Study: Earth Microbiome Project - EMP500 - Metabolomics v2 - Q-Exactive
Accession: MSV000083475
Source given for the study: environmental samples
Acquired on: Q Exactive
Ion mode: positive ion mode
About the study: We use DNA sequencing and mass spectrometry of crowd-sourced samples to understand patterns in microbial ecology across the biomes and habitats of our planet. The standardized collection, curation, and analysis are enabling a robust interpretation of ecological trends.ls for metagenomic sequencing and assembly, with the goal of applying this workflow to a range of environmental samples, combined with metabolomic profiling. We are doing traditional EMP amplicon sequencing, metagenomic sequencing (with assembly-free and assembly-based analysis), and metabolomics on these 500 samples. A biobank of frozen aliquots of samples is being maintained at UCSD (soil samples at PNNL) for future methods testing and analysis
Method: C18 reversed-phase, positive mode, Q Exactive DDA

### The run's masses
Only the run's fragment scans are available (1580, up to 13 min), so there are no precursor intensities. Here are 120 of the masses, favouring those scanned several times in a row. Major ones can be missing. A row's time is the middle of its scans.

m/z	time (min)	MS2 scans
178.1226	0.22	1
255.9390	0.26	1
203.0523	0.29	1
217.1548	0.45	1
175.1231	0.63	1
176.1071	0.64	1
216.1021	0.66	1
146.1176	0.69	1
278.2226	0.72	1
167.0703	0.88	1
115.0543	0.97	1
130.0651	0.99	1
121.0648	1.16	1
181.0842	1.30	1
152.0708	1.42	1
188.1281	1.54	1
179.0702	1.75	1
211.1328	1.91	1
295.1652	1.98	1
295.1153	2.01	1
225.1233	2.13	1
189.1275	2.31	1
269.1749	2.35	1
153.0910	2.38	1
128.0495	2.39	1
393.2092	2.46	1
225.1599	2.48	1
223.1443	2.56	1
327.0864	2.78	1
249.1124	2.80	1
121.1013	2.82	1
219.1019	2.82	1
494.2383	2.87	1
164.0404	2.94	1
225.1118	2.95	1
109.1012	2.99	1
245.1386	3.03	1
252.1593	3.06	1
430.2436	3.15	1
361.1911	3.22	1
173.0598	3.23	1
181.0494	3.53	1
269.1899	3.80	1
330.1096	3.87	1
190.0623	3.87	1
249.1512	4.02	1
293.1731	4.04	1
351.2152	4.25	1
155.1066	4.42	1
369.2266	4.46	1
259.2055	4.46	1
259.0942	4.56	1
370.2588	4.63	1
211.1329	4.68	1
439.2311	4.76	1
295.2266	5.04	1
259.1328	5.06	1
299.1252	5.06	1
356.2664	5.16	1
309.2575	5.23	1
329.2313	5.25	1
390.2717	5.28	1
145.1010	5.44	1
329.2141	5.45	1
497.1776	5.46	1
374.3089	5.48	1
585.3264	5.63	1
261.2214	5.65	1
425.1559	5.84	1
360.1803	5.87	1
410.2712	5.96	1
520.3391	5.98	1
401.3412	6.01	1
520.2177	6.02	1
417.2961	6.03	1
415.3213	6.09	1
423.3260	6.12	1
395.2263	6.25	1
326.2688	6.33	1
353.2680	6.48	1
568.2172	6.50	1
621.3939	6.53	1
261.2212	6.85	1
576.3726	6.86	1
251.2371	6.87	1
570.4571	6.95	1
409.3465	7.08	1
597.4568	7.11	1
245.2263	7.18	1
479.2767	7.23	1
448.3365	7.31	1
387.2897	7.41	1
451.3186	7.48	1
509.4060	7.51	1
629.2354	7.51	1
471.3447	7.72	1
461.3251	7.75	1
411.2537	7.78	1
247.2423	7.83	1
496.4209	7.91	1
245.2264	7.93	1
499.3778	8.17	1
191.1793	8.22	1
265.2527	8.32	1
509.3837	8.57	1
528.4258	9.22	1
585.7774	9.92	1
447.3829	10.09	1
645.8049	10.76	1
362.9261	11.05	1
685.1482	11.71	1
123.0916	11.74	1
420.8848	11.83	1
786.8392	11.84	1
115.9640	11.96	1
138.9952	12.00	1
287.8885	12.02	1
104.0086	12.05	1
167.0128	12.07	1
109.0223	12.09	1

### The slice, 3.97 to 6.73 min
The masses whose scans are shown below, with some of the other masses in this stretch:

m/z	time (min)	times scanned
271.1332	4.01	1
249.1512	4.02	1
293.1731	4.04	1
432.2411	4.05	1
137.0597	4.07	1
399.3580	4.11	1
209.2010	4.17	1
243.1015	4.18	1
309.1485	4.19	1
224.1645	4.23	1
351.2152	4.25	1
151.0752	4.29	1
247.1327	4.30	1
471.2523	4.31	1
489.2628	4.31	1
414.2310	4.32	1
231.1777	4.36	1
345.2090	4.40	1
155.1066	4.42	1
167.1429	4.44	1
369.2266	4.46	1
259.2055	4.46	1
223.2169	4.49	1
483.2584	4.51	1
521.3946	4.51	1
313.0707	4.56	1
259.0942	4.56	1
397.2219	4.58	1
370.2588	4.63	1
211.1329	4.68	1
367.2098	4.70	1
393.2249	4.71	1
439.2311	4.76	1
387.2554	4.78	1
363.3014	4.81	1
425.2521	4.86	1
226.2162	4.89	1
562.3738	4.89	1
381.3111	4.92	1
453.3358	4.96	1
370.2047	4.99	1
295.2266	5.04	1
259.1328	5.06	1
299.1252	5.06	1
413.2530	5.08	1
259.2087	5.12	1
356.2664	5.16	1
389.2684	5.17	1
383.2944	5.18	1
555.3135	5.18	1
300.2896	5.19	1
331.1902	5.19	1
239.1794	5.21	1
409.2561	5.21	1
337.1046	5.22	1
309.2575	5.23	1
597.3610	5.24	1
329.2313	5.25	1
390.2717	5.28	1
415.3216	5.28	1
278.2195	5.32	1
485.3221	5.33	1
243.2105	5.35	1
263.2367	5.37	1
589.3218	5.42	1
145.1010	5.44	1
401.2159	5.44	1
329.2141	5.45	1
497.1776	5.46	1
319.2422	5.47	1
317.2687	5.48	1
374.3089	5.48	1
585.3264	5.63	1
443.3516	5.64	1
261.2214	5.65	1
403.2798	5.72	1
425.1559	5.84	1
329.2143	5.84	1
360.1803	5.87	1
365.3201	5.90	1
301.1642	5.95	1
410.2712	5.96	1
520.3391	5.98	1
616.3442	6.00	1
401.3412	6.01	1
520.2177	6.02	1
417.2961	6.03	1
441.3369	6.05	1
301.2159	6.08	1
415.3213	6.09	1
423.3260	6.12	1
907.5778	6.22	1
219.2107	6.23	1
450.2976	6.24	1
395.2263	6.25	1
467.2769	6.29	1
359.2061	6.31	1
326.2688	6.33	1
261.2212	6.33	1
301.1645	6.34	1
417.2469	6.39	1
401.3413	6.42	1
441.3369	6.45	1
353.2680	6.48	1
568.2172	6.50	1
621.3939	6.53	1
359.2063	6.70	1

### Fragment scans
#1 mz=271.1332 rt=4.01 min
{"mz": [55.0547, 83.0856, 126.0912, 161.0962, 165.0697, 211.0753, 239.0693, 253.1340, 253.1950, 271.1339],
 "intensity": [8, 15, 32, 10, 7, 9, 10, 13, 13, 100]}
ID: By mass alone: 126.0912 C7H12NO+, 83.0856 C6H11+, 55.0547 C4H7+.

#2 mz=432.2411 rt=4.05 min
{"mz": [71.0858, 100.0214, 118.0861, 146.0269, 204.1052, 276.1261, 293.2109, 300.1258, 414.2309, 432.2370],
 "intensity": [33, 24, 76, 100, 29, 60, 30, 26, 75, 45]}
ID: Best ion formula, uncertain: C21H38NO6S+.
Peak assignments:
- m/z 71.0858 C5H11+
- m/z 100.0214 C4H6NS+
- m/z 118.0861 C5H12NO2+
- m/z 146.0269 C5H8NO2S+
- m/z 204.1052 C9H18NO2S+
- m/z 276.1261 C12H22NO4S+
- m/z 293.2109 C18H29O3+
- m/z 300.1258 C14H22NO4S+
- m/z 414.2309 C21H36NO5S+ (H2O lost)
- m/z 432.2370 C21H38NO6S+ (precursor)

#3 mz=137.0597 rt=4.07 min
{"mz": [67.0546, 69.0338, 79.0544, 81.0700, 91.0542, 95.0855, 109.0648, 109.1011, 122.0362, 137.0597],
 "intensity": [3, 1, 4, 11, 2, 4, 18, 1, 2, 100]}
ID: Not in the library, but it fragments like Hydroquinone (Oc1ccc(O)cc1) offset by +26.0157 = +C2H2. Ion C8H9O2+, neutral C8H8O2. Probably C2H2 more (two carbons and a double bond); the site is not known. The formula is firmer than the structure.
Peak assignments:
- m/z 67.0546 C5H7+ (C3H2O2 lost)
- m/z 69.0338 C4H5O+ (C4H4O lost)
- m/z 79.0544 C6H7+ (C2H2O2 lost)
- m/z 81.0700 C6H9+ (C2O2 lost)
- m/z 91.0542 C7H7+ (CH2O2 lost)
- m/z 109.0648 C7H9O+ (CO lost)
- m/z 137.0597 C8H9O2+ (precursor)

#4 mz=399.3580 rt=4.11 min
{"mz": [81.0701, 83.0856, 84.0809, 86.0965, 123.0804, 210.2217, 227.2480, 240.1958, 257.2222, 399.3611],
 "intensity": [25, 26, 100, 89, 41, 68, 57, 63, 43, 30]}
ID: Best ion formula, uncertain: C23H47N2O3+.
Peak assignments:
- m/z 81.0701 C6H9+
- m/z 83.0856 C6H11+
- m/z 84.0809 C5H10N+
- m/z 86.0965 C5H12N+
- m/z 123.0804 C8H11O+
- m/z 210.2217 C14H28N+
- m/z 227.2480 C14H31N2+
- m/z 240.1958 C14H26NO2+
- m/z 257.2222 C14H29N2O2+
- m/z 399.3611 C23H47N2O3+ (precursor)

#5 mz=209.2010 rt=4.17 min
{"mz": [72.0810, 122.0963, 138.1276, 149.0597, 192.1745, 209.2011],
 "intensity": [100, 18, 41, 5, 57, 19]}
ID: Ion C13H25N2+, likely [M+H]+ of C13H24N2; structure open.
Peak assignments:
- m/z 72.0810 C4H10N+
- m/z 122.0963 C8H12N+ (C5H13N lost)
- m/z 138.1276 C9H16N+ (C4H9N lost)
- m/z 192.1745 C13H22N+ (NH3 lost)
- m/z 209.2011 C13H25N2+ (precursor)

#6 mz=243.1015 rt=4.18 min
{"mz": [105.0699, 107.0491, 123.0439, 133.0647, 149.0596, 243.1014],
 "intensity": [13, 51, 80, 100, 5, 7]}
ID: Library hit: Equol; C15H14O3; [M+H]+; Oc1ccc(C2COc3cc(O)ccc3C2)cc1.
Peak assignments:
- m/z 105.0699 C8H9+
- m/z 107.0491 C7H7O+ hydroxybenzyl
- m/z 123.0439 C7H7O2+
- m/z 133.0647 C9H9O+
- m/z 149.0596 C9H9O2+ from *C1COc2cc(O)ccc2C1
- m/z 243.1014 C15H15O3+ (precursor)

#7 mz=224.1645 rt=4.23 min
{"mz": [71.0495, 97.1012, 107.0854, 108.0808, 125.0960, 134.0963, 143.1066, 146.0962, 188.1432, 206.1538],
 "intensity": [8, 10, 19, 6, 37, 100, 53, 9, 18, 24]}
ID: Composition C13H22NO2+; not identified further.
Peak assignments:
- m/z 71.0495 C4H7O+
- m/z 97.1012 C7H13+
- m/z 107.0854 C8H11+
- m/z 108.0808 C7H10N+
- m/z 125.0960 C8H13O+ (C5H9NO lost)
- m/z 134.0963 C9H12N+ (C4H10O2 lost)
- m/z 143.1066 C8H15O2+ (C5H7N lost)
- m/z 146.0962 C10H12N+
- m/z 188.1432 C13H18N+ (2 H2O lost)
- m/z 206.1538 C13H20NO+ (H2O lost)

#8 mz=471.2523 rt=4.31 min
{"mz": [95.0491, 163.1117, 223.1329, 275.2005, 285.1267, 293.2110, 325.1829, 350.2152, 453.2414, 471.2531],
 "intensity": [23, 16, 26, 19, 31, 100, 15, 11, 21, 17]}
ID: Composition C23H39N2O6S+; not identified further.
Peak assignments:
- m/z 95.0491 C6H7O+
- m/z 163.1117 C11H15O+
- m/z 223.1329 C13H19O3+
- m/z 275.2005 C18H27O2+
- m/z 285.1267 C13H21N2O3S+
- m/z 293.2110 C18H29O3+
- m/z 325.1829 C18H29O3S+
- m/z 350.2152 C20H32NO2S+
- m/z 453.2414 C23H37N2O5S+ (H2O lost)
- m/z 471.2531 C23H39N2O6S+ (precursor)

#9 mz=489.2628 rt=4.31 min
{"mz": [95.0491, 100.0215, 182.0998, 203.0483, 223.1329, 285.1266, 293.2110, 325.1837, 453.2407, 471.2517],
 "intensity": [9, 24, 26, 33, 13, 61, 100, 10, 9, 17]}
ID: Best ion formula, uncertain: C23H41N2O7S+.
Possible structures for C23H40N2O7S [M+H]+ (probability):
- 20% CCCCCC(O)C(C=CC(=O)CCCCCCCC(=O)O)SCC(N)C(=O)NCC(=O)O (in silico)
- 80% other
Peak assignments:
- m/z 95.0491 C6H7O+
- m/z 100.0215 C4H6NS+
- m/z 182.0998 C10H16NS+
- m/z 223.1329 C13H19O3+
- m/z 285.1266 C13H21N2O3S+
- m/z 293.2110 C18H29O3+
- m/z 325.1837 C18H29O3S+
- m/z 453.2407 C23H37N2O5S+ (2 H2O lost)
- m/z 471.2517 C23H39N2O6S+ (H2O lost)

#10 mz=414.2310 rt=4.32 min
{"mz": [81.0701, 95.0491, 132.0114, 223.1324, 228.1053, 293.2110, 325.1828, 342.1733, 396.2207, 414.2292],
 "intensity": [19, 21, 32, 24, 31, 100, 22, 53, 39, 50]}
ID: Best ion formula, uncertain: C21H36NO5S+.
Peak assignments:
- m/z 81.0701 C6H9+
- m/z 95.0491 C6H7O+
- m/z 132.0114 C4H6NO2S+
- m/z 223.1324 C13H19O3+
- m/z 228.1053 C11H18NO2S+
- m/z 293.2110 C18H29O3+
- m/z 325.1828 C18H29O3S+ (C3H7NO2 lost)
- m/z 342.1733 C17H28NO4S+ (C4H8O lost)
- m/z 396.2207 C21H34NO4S+ (H2O lost)
- m/z 414.2292 C21H36NO5S+ (precursor)

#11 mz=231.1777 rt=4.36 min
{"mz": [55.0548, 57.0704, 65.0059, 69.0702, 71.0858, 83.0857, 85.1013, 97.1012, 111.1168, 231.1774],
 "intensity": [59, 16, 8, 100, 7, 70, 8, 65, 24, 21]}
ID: Best ion formula, uncertain: C13H27OS+. The call may need more than this one scan.
Peak assignments:
- m/z 55.0548 C4H7+
- m/z 57.0704 C4H9+
- m/z 65.0059 CH5OS+
- m/z 69.0702 C5H9+
- m/z 71.0858 C5H11+
- m/z 83.0857 C6H11+
- m/z 85.1013 C6H13+
- m/z 97.1012 C7H13+
- m/z 111.1168 C8H15+
- m/z 231.1774 C13H27OS+ (precursor)

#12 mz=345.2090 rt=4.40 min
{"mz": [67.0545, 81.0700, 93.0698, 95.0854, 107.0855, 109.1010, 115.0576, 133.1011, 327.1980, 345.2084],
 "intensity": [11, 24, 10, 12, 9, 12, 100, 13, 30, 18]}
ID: Candidate ion formulas, none certain: C18H33O4S+ 0.55. Top candidate: [M+H]+ of C18H32O4S. Under C18H33O4S+: fragments: 327.1980 C18H31O3S+, 133.1011 C10H13+, 115.0576 C6H11S+, 109.1010 C8H13+, 107.0855 C8H11+, 95.0854 C7H11+, 93.0698 C7H9+, 81.0700 C6H9+, 67.0545 C5H7+. Neutral losses: H2O to 327.1980.

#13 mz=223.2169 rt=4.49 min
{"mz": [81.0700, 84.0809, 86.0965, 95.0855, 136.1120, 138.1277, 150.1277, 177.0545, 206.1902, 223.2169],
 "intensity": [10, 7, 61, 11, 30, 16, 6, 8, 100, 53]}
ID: Ion C14H27N2+, likely [M+H]+ of C14H26N2; structure open.
Peak assignments:
- m/z 81.0700 C6H9+
- m/z 84.0809 C5H10N+
- m/z 86.0965 C5H12N+
- m/z 95.0855 C7H11+
- m/z 136.1120 C9H14N+ (C5H13N lost)
- m/z 138.1277 C9H16N+ (C5H11N lost)
- m/z 150.1277 C10H16N+ (C4H11N lost)
- m/z 206.1902 C14H24N+ (NH3 lost)
- m/z 223.2169 C14H27N2+ (precursor)

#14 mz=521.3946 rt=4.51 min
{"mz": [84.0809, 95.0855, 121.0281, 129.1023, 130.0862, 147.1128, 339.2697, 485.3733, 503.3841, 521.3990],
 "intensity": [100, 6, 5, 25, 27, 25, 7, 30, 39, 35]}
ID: Ion C30H53N2O5+, likely [M+H]+ of C30H52N2O5; structure open.
Peak assignments:
- m/z 84.0809 C5H10N+
- m/z 95.0855 C7H11+
- m/z 121.0281 C7H5O2+
- m/z 129.1023 C6H13N2O+
- m/z 130.0862 C6H12NO2+
- m/z 147.1128 C6H15N2O2+
- m/z 485.3733 C30H49N2O3+ (2 H2O lost)
- m/z 503.3841 C30H51N2O4+ (H2O lost)
- m/z 521.3990 C30H53N2O5+ (precursor)

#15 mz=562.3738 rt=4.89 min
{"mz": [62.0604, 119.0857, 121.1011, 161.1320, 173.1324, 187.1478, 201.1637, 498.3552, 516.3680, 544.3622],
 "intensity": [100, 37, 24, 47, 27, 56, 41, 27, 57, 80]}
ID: Composition C32H52NO7+; not identified further.
Peak assignments:
- m/z 62.0604 C2H8NO+
- m/z 119.0857 C9H11+
- m/z 121.1011 C9H13+
- m/z 161.1320 C12H17+
- m/z 173.1324 C13H17+
- m/z 187.1478 C14H19+
- m/z 201.1637 C15H21+
- m/z 498.3552 C28H50O7+•
- m/z 516.3680 C31H50NO5+ (CH2O2 lost)
- m/z 544.3622 C32H50NO6+ (H2O lost)

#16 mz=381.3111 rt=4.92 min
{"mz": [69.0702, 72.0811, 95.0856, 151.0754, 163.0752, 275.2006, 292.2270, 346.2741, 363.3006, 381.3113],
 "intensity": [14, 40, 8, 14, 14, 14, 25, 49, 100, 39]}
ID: Composition C22H41N2O3+; not identified further.
Peak assignments:
- m/z 69.0702 C5H9+
- m/z 72.0811 C4H10N+
- m/z 95.0856 C7H11+
- m/z 151.0754 C9H11O2+
- m/z 163.0752 C10H11O2+
- m/z 292.2270 C18H30NO2+ (C4H11NO lost)
- m/z 346.2741 C22H36NO2+ (H2O + NH3 lost)
- m/z 363.3006 C22H39N2O2+ (H2O lost)
- m/z 381.3113 C22H41N2O3+ (precursor)

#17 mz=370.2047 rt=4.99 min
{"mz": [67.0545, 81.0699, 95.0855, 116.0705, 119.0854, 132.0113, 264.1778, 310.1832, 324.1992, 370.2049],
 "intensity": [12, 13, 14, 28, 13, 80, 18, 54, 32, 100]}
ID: Ion C19H32NO4S+, likely [M+H]+ of C19H31NO4S; structure open. Likely class: Carboxylic acids and derivatives.
Peak assignments:
- m/z 67.0545 C5H7+
- m/z 81.0699 C6H9+
- m/z 95.0855 C7H11+
- m/z 116.0705 C5H10NO2+
- m/z 119.0854 C9H11+
- m/z 132.0113 C4H6NO2S+
- m/z 264.1778 C16H26NS+
- m/z 310.1832 C17H28NO2S+ (C2H4O2 lost)
- m/z 324.1992 C18H30NO2S+ (CH2O2 lost)
- m/z 370.2049 C19H32NO4S+ (precursor)

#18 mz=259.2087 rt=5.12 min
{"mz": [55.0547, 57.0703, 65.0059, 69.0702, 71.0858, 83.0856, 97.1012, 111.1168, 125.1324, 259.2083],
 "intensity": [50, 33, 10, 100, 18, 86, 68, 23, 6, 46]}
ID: Best ion formula, uncertain: C15H31OS+.
Peak assignments:
- m/z 55.0547 C4H7+
- m/z 57.0703 C4H9+
- m/z 65.0059 CH5OS+
- m/z 69.0702 C5H9+
- m/z 71.0858 C5H11+
- m/z 83.0856 C6H11+
- m/z 97.1012 C7H13+
- m/z 111.1168 C8H15+
- m/z 125.1324 C9H17+
- m/z 259.2083 C15H31OS+ (precursor)

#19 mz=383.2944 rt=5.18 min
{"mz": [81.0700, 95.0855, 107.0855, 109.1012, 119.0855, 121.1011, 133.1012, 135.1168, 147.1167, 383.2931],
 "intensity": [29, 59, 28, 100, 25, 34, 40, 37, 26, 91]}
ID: Level 3: related to the [M+H-H2O]+ ion of Trametenolic acid, CC(C)=CCCC(C(=O)O)C1CCC2(C)C3=C(CCC12C)C1(C)CCC(O)C(C)(C)C1CC3, with -C4H8 (-56.0626 Da). That gives C26H39O2+. The formula is firmer than the structure.
Peak assignments:
- m/z 81.0700 C6H9+
- m/z 95.0855 C7H11+
- m/z 107.0855 C8H11+
- m/z 109.1012 C8H13+
- m/z 119.0855 C9H11+
- m/z 121.1011 C9H13+
- m/z 133.1012 C10H13+
- m/z 135.1168 C10H15+
- m/z 147.1167 C11H15+
- m/z 383.2931 C26H39O2+ (precursor)

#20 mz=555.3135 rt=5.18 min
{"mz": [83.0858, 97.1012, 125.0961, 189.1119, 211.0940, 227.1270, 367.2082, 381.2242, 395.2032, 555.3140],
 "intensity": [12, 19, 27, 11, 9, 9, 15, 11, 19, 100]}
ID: Best ion formula, uncertain: C27H48NaO10+.
Peak assignments:
- m/z 83.0858 C6H11+
- m/z 97.1012 C7H13+
- m/z 125.0961 C8H13O+
- m/z 189.1119 C9H17O4+
- m/z 211.0940 C9H16NaO4+
- m/z 227.1270 C12H19O4+
- m/z 367.2082 C18H32NaO6+
- m/z 381.2242 C19H34NaO6+
- m/z 395.2032 C19H32NaO7+
- m/z 555.3140 C27H48NaO10+ (precursor)

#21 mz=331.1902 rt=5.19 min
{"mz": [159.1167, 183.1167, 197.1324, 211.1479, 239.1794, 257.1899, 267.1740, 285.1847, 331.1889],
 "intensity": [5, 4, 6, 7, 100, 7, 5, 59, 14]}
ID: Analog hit: Gibberellin A12 | C=C1CC23CC1CCC2C1(C)CCCC(C)(C(=O)O)C1C3C(=O)O | [M+H]+ | delta -2.0157 | -H2. Formula C20H26O4, [M+H]+. Suggests two fewer hydrogens (one more ring or double bond). Treat the relationship as a lead only.
Peak assignments:
- m/z 159.1167 C12H15+
- m/z 183.1167 C14H15+
- m/z 197.1324 C15H17+
- m/z 211.1479 C16H19+
- m/z 239.1794 C18H23+ (C2H4O4 lost)
- m/z 257.1899 C18H25O+ (C2H2O3 lost)
- m/z 267.1740 C19H23O+ (CH2O2 + H2O lost)
- m/z 285.1847 C19H25O2+ (CH2O2 lost)
- m/z 331.1889 C20H27O4+ (precursor)

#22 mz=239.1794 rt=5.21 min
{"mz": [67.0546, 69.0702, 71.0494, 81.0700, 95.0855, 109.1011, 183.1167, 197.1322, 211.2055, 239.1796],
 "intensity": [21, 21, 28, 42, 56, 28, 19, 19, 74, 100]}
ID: Best ion formula, uncertain: C18H23+. This scan alone may not settle the call.
Peak assignments:
- m/z 67.0546 C5H7+
- m/z 69.0702 C5H9+
- m/z 81.0700 C6H9+
- m/z 95.0855 C7H11+
- m/z 109.1011 C8H13+
- m/z 183.1167 C14H15+ (C4H8 lost)
- m/z 197.1322 C15H17+ (C3H6 lost)
- m/z 239.1796 C18H23+ (precursor)

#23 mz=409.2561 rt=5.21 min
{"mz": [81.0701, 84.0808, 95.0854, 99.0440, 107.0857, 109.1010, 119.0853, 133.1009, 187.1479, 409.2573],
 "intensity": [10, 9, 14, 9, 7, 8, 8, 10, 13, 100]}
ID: By mass alone: 133.1009 C10H13+, 119.0853 C9H11+, 109.1010 C8H13+, 107.0857 C8H11+, 99.0440 C5H7O2+, 95.0854 C7H11+, 84.0808 C5H10N+, 81.0701 C6H9+. Possible markers: 84.0808 (lysine or pipecolate immonium).

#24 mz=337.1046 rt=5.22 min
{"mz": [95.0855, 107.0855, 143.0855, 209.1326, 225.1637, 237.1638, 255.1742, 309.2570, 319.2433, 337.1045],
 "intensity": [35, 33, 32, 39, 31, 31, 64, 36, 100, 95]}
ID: Ion C18H18NaO5+, likely [M+Na]+ of C18H18O5; structure open. This scan alone may not settle the call.
Peak assignments:
- m/z 95.0855 C7H11+
- m/z 107.0855 C8H11+
- m/z 143.0855 C11H11+
- m/z 209.1326 C16H17+
- m/z 337.1045 C18H18NaO5+ (precursor)

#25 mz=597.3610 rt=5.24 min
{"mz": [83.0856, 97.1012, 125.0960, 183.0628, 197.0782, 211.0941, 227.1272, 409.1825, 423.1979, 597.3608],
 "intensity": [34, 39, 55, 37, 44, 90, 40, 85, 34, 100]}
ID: Ion C30H54NaO10+, likely [M+Na]+ of C30H54O10; structure open. This scan alone may not settle the call.
Peak assignments:
- m/z 83.0856 C6H11+
- m/z 97.1012 C7H13+
- m/z 125.0960 C8H13O+
- m/z 183.0628 C7H12NaO4+
- m/z 197.0782 C8H14NaO4+
- m/z 211.0941 C9H16NaO4+
- m/z 227.1272 C12H19O4+
- m/z 409.1825 C19H30NaO8+
- m/z 423.1979 C20H32NaO8+
- m/z 597.3608 C30H54NaO10+ (precursor)

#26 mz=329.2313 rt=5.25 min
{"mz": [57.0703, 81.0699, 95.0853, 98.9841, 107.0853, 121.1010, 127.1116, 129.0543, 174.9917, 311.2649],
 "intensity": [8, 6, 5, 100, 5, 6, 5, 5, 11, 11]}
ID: Best ion formula, uncertain: C18H33O5+.

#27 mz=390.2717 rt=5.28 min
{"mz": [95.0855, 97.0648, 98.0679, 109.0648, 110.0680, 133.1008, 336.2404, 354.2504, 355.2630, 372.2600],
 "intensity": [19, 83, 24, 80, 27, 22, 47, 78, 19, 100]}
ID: Ion C24H37O4+, likely [M+H]+ of C24H36O4; structure open. What was isolated is the M+1 isotope of that ion.

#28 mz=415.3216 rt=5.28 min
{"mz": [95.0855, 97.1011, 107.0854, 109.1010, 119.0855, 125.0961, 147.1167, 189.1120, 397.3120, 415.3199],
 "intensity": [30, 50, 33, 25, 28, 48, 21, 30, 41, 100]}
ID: Best ion formula, uncertain: C27H43O3+. This scan alone may not settle the call.
Possible structures for C27H42O3 [M+H]+ (probability):
- 22% Smilagenone, CC1CCC2(OC1)OC1CC3C4CCC5CC(=O)CCC5(C)C4CCC3(C)C1C2C
- 5% CC1CCC2(OC1)OC1C(=O)C3C4CCC5CCCCC5(C)C4CCC3(C)C1C2C
- 3% CC1CCC2(OC1)OC1CC3C4CC(O)C5CC=CCC5(C)C4CCC3(C)C1C2C
- 3% CC1CCC2(OC1)OC1CC3C4CCC5CCCCC5(C)C4C(=O)CC3(C)C1C2C
- 67% other
Peak assignments:
- m/z 95.0855 C7H11+
- m/z 97.1011 C7H13+
- m/z 107.0854 C8H11+
- m/z 109.1010 C8H13+
- m/z 119.0855 C9H11+
- m/z 125.0961 C8H13O+
- m/z 147.1167 C11H15+
- m/z 415.3199 C27H43O3+ (precursor)

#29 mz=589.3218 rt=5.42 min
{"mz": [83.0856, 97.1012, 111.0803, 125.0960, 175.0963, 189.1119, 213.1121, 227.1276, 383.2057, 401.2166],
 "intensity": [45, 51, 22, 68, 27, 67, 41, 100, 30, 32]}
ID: Composition C29H49O12+; not identified further.
Peak assignments:
- m/z 83.0856 C6H11+
- m/z 97.1012 C7H13+
- m/z 111.0803 C7H11O+
- m/z 125.0960 C8H13O+
- m/z 175.0963 C8H15O4+
- m/z 189.1119 C9H17O4+
- m/z 213.1121 C11H17O4+
- m/z 227.1276 C12H19O4+
- m/z 383.2057 C20H31O7+
- m/z 401.2166 C20H33O8+

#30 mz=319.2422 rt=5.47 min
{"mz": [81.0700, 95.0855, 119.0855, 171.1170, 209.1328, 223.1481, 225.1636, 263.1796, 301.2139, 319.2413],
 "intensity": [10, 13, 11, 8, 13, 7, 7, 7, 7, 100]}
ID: Composition C24H31+; not identified further.
Peak assignments:
- m/z 81.0700 C6H9+
- m/z 95.0855 C7H11+
- m/z 119.0855 C9H11+
- m/z 171.1170 C13H15+
- m/z 209.1328 C16H17+
- m/z 223.1481 C17H19+ (C7H12 lost)
- m/z 225.1636 C17H21+ (C7H10 lost)
- m/z 263.1796 C20H23+ (C4H8 lost)
- m/z 319.2413 C24H31+ (precursor)

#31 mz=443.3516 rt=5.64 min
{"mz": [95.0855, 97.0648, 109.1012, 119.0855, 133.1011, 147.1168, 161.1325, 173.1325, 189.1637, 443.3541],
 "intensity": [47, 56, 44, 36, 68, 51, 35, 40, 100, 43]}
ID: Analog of Soyaspongenol C (CC1(C)C=CC2(C)CCC3(C)C(=CCC4C5(C)CCC(O)C(C)(CO)C5CCC43C)C2C1); mass difference +1.9793, +O -CH2. That gives C29H46O3 ([M+H]+). The scaffold is a hypothesis.
Peak assignments:
- m/z 95.0855 C7H11+
- m/z 97.0648 C6H9O+
- m/z 109.1012 C8H13+
- m/z 119.0855 C9H11+
- m/z 133.1011 C10H13+
- m/z 147.1168 C11H15+
- m/z 161.1325 C12H17+
- m/z 173.1325 C13H17+
- m/z 189.1637 C14H21+
- m/z 443.3541 C29H47O3+ (precursor)

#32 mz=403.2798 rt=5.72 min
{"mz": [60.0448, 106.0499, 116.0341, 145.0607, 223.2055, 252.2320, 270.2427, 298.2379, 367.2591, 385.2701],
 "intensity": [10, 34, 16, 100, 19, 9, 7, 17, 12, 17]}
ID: Ion C20H39N2O6+, likely [M+H]+ of C20H38N2O6; structure open.
Possible structures for C20H38N2O6 [M+H]+ (probability):
- 12% CC(C)CCCCCCCCCC(O)CC(=O)NCC(=O)NC(CO)C(=O)O (in silico)
- 6% CCCCCCCCCCCCC(O)CC(=O)NCC(=O)NC(CO)C(=O)O (in silico)
- 82% other
Peak assignments:
- m/z 60.0448 C2H6NO+
- m/z 106.0499 C3H8NO3+
- m/z 116.0341 C4H6NO3+
- m/z 145.0607 C5H9N2O3+
- m/z 223.2055 C15H27O+
- m/z 252.2320 C16H30NO+
- m/z 270.2427 C16H32NO2+
- m/z 298.2379 C17H32NO3+
- m/z 367.2591 C20H35N2O4+ (2 H2O lost)
- m/z 385.2701 C20H37N2O5+ (H2O lost)

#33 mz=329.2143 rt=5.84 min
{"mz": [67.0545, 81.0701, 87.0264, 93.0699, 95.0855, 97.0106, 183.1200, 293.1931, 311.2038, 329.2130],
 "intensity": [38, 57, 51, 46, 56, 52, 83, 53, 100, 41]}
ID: Composition C18H33O3S+; not identified further.
Peak assignments:
- m/z 67.0545 C5H7+
- m/z 81.0701 C6H9+
- m/z 87.0264 C4H7S+
- m/z 93.0699 C7H9+
- m/z 95.0855 C7H11+
- m/z 97.0106 C5H5S+
- m/z 183.1200 C11H19S+
- m/z 293.1931 C18H29OS+ (2 H2O lost)
- m/z 311.2038 C18H31O2S+ (H2O lost)
- m/z 329.2130 C18H33O3S+ (precursor)

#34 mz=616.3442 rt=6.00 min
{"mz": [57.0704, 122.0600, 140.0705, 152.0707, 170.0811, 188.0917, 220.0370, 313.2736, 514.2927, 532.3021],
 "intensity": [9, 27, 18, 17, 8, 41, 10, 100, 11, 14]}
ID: Ion C27H55NO12P+, likely [M+H]+ of C27H54NO12P; structure open.
Possible structures for C27H54NO12P [M+H]+ (probability):
- 24% CCCCCCCCCCCCCCCC(=O)OCC(O)COP(=O)(O)OCCNCC1(O)OCC(O)C(O)C1O
- 9% CCCCCCCCCCCCCCCC(=O)OC(CO)COP(=O)(O)OCCNCC1(O)OCC(O)C(O)C1O
- 67% other
Peak assignments:
- m/z 57.0704 C4H9+
- m/z 122.0600 C7H8NO+
- m/z 140.0705 C7H10NO2+
- m/z 152.0707 C8H10NO2+
- m/z 170.0811 C8H12NO3+
- m/z 188.0917 C8H14NO4+
- m/z 220.0370 C7H11NO5P+
- m/z 313.2736 C19H37O3+
- m/z 514.2927 C26H45NO7P+
- m/z 532.3021 C26H47NO8P+

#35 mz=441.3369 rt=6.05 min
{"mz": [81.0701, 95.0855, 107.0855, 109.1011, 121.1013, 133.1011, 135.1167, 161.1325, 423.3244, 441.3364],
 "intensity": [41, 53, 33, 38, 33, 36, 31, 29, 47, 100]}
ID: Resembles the [M+H]+ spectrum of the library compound (CC(=CCCC(C)C1CCC2(C)C3=CCC4C(C)(C)C(=O)CCC4(C)C3CCC12C)C(=O)O, m/z 455.3520); the precursor differs by -CH2. So [M+H]+ of C29H44O3. Likely change: one CH2 fewer (demethylated form or lower homolog). The link is tentative.
Peak assignments:
- m/z 81.0701 C6H9+
- m/z 95.0855 C7H11+
- m/z 107.0855 C8H11+
- m/z 109.1011 C8H13+
- m/z 121.1013 C9H13+
- m/z 133.1011 C10H13+
- m/z 135.1167 C10H15+
- m/z 161.1325 C12H17+
- m/z 423.3244 C29H43O2+ (H2O lost)
- m/z 441.3364 C29H45O3+ (precursor)

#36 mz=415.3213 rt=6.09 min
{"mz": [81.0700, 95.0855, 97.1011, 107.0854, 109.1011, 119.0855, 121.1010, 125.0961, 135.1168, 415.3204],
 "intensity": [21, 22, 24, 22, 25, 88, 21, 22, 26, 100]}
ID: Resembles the [M+H-2H2O]+ spectrum of ChenoDeoxyCholic acid (CC(CCC(=O)O)C1CCC2C3C(O)CC4CC(O)CCC4(C)C3CCC12C, m/z 357.2788); the precursor differs by +C3H6O. Ion formula C27H43O3+. The formula is firmer than the structure.
Peak assignments:
- m/z 81.0700 C6H9+
- m/z 95.0855 C7H11+
- m/z 107.0854 C8H11+
- m/z 109.1011 C8H13+
- m/z 119.0855 C9H11+
- m/z 121.1010 C9H13+
- m/z 125.0961 C8H13O+
- m/z 135.1168 C10H15+
- m/z 415.3204 C27H43O3+ (precursor)

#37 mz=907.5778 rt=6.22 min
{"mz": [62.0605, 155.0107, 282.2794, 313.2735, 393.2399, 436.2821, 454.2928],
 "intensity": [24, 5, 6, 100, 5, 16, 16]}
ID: Composition C42H89N2O14P2+; not identified further.
Peak assignments:
- m/z 62.0605 C2H8NO+
- m/z 155.0107 C3H8O5P+
- m/z 282.2794 C18H36NO+
- m/z 313.2735 C19H37O3+
- m/z 393.2399 C19H38O6P+
- m/z 436.2821 C21H43NO6P+
- m/z 454.2928 C21H45NO7P+

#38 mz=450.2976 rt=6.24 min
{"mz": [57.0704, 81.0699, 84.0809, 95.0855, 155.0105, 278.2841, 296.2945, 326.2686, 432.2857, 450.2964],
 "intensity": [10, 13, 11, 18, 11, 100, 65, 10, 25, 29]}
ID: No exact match. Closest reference: LPE O-18:2 ([M+H]+ 464.3136), shifted by -14.0157 (-CH2). Formula C22H44NO6P, [M+H]+. Suggests one CH2 fewer (demethylated form or lower homolog). The link is tentative.
Peak assignments:
- m/z 57.0704 C4H9+
- m/z 81.0699 C6H9+
- m/z 84.0809 C5H10N+
- m/z 95.0855 C7H11+
- m/z 155.0105 C3H8O5P+
- m/z 278.2841 C19H36N+
- m/z 296.2945 C19H38NO+
- m/z 432.2857 C22H43NO5P+ (H2O lost)
- m/z 450.2964 C22H45NO6P+ (precursor)

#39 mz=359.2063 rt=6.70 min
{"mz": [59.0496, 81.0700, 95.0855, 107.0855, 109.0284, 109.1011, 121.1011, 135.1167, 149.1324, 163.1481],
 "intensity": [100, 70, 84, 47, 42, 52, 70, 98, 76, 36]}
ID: Best ion formula, uncertain: C18H31O7+.
Peak assignments:
- m/z 59.0496 C3H7O+
- m/z 81.0700 C6H9+
- m/z 95.0855 C7H11+
- m/z 107.0855 C8H11+
- m/z 109.0284 C6H5O2+
- m/z 109.1011 C8H13+
- m/z 121.1011 C9H13+
- m/z 135.1167 C10H15+
- m/z 149.1324 C11H17+
- m/z 163.1481 C12H19+

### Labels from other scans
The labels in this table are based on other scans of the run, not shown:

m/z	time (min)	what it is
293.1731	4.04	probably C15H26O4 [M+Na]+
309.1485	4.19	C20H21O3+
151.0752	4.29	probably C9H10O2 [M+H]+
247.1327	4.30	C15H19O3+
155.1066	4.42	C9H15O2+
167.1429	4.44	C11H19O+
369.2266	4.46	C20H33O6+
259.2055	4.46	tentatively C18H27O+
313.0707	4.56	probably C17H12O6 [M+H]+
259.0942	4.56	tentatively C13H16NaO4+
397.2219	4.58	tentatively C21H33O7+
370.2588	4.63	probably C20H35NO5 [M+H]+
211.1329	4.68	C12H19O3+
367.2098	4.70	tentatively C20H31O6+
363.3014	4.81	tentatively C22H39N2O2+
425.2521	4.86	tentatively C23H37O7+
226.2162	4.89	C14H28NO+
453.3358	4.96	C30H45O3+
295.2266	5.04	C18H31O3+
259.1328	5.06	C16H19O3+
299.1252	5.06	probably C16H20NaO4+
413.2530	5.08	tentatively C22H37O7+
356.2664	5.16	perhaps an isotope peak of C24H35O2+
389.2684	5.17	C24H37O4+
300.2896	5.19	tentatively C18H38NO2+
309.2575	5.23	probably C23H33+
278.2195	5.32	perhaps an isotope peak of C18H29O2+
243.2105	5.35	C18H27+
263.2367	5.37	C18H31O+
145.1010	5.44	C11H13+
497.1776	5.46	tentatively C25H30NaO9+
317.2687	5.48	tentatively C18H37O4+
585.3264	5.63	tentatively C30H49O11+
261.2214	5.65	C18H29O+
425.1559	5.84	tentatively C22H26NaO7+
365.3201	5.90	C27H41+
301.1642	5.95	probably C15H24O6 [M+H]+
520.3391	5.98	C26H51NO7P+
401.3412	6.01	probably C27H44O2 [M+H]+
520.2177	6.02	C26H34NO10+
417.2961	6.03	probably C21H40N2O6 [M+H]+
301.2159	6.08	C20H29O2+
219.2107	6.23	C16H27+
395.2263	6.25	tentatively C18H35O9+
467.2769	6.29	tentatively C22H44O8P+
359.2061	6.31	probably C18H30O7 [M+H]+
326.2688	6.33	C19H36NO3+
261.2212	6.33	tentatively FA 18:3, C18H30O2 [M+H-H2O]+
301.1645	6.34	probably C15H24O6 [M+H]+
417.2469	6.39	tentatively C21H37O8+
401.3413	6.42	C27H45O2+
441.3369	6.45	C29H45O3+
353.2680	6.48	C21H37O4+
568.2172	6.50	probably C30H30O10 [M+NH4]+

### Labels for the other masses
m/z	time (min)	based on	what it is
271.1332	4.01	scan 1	unassigned
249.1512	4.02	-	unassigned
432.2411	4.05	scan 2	tentatively C21H38NO6S+
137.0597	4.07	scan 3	C8H9O2+
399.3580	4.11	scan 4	tentatively C23H47N2O3+
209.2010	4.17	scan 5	probably C13H24N2 [M+H]+
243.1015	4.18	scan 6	putatively Equol, C15H14O3 [M+H]+
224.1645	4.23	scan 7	C13H22NO2+
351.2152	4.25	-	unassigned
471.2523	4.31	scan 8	C23H39N2O6S+
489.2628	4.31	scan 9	tentatively C23H41N2O7S+
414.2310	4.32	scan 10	tentatively C21H36NO5S+
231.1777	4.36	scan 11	tentatively C13H27OS+
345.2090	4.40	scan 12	unassigned
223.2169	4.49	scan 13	probably C14H26N2 [M+H]+
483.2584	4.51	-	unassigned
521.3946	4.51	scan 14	probably C30H52N2O5 [M+H]+
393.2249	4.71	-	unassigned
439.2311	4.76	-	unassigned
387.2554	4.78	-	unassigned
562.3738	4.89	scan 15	C32H52NO7+
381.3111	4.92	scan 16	C22H41N2O3+
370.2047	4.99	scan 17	probably C19H31NO4S [M+H]+
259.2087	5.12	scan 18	tentatively C15H31OS+
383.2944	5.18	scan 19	C26H39O2+
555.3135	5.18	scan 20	tentatively C27H48NaO10+
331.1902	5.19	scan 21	probably C20H26O4 [M+H]+
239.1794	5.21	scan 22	tentatively C18H23+
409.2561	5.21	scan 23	unassigned
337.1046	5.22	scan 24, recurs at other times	probably C18H18O5 [M+Na]+ (perhaps background, or a peak's tail)
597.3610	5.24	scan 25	probably C30H54O10 [M+Na]+
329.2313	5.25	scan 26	tentatively C18H33O5+
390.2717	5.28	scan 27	perhaps an isotope peak of C24H37O4+
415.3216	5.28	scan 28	tentatively C27H43O3+
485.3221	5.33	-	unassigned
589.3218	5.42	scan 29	C29H49O12+
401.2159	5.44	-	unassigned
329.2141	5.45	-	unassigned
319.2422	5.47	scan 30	C24H31+
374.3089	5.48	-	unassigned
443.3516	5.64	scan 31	probably C29H46O3 [M+H]+
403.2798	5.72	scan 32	probably C20H38N2O6 [M+H]+
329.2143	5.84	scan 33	C18H33O3S+
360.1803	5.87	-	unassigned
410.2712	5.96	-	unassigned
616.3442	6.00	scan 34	probably C27H54NO12P [M+H]+
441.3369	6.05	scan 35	probably C29H44O3 [M+H]+
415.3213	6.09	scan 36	C27H43O3+
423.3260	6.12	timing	probably [M+H-H2O]+ of the molecule that gives 441.3369 (C29H44O3)
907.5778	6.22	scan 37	C42H89N2O14P2+
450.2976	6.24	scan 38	probably C22H44NO6P [M+H]+
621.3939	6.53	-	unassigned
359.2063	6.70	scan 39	tentatively C18H31O7+

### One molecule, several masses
- At 6.05 min, 2 masses probably come from one molecule, C29H44O3: 441.3369 [M+H]+ and 423.3260 [M+H-H2O]+.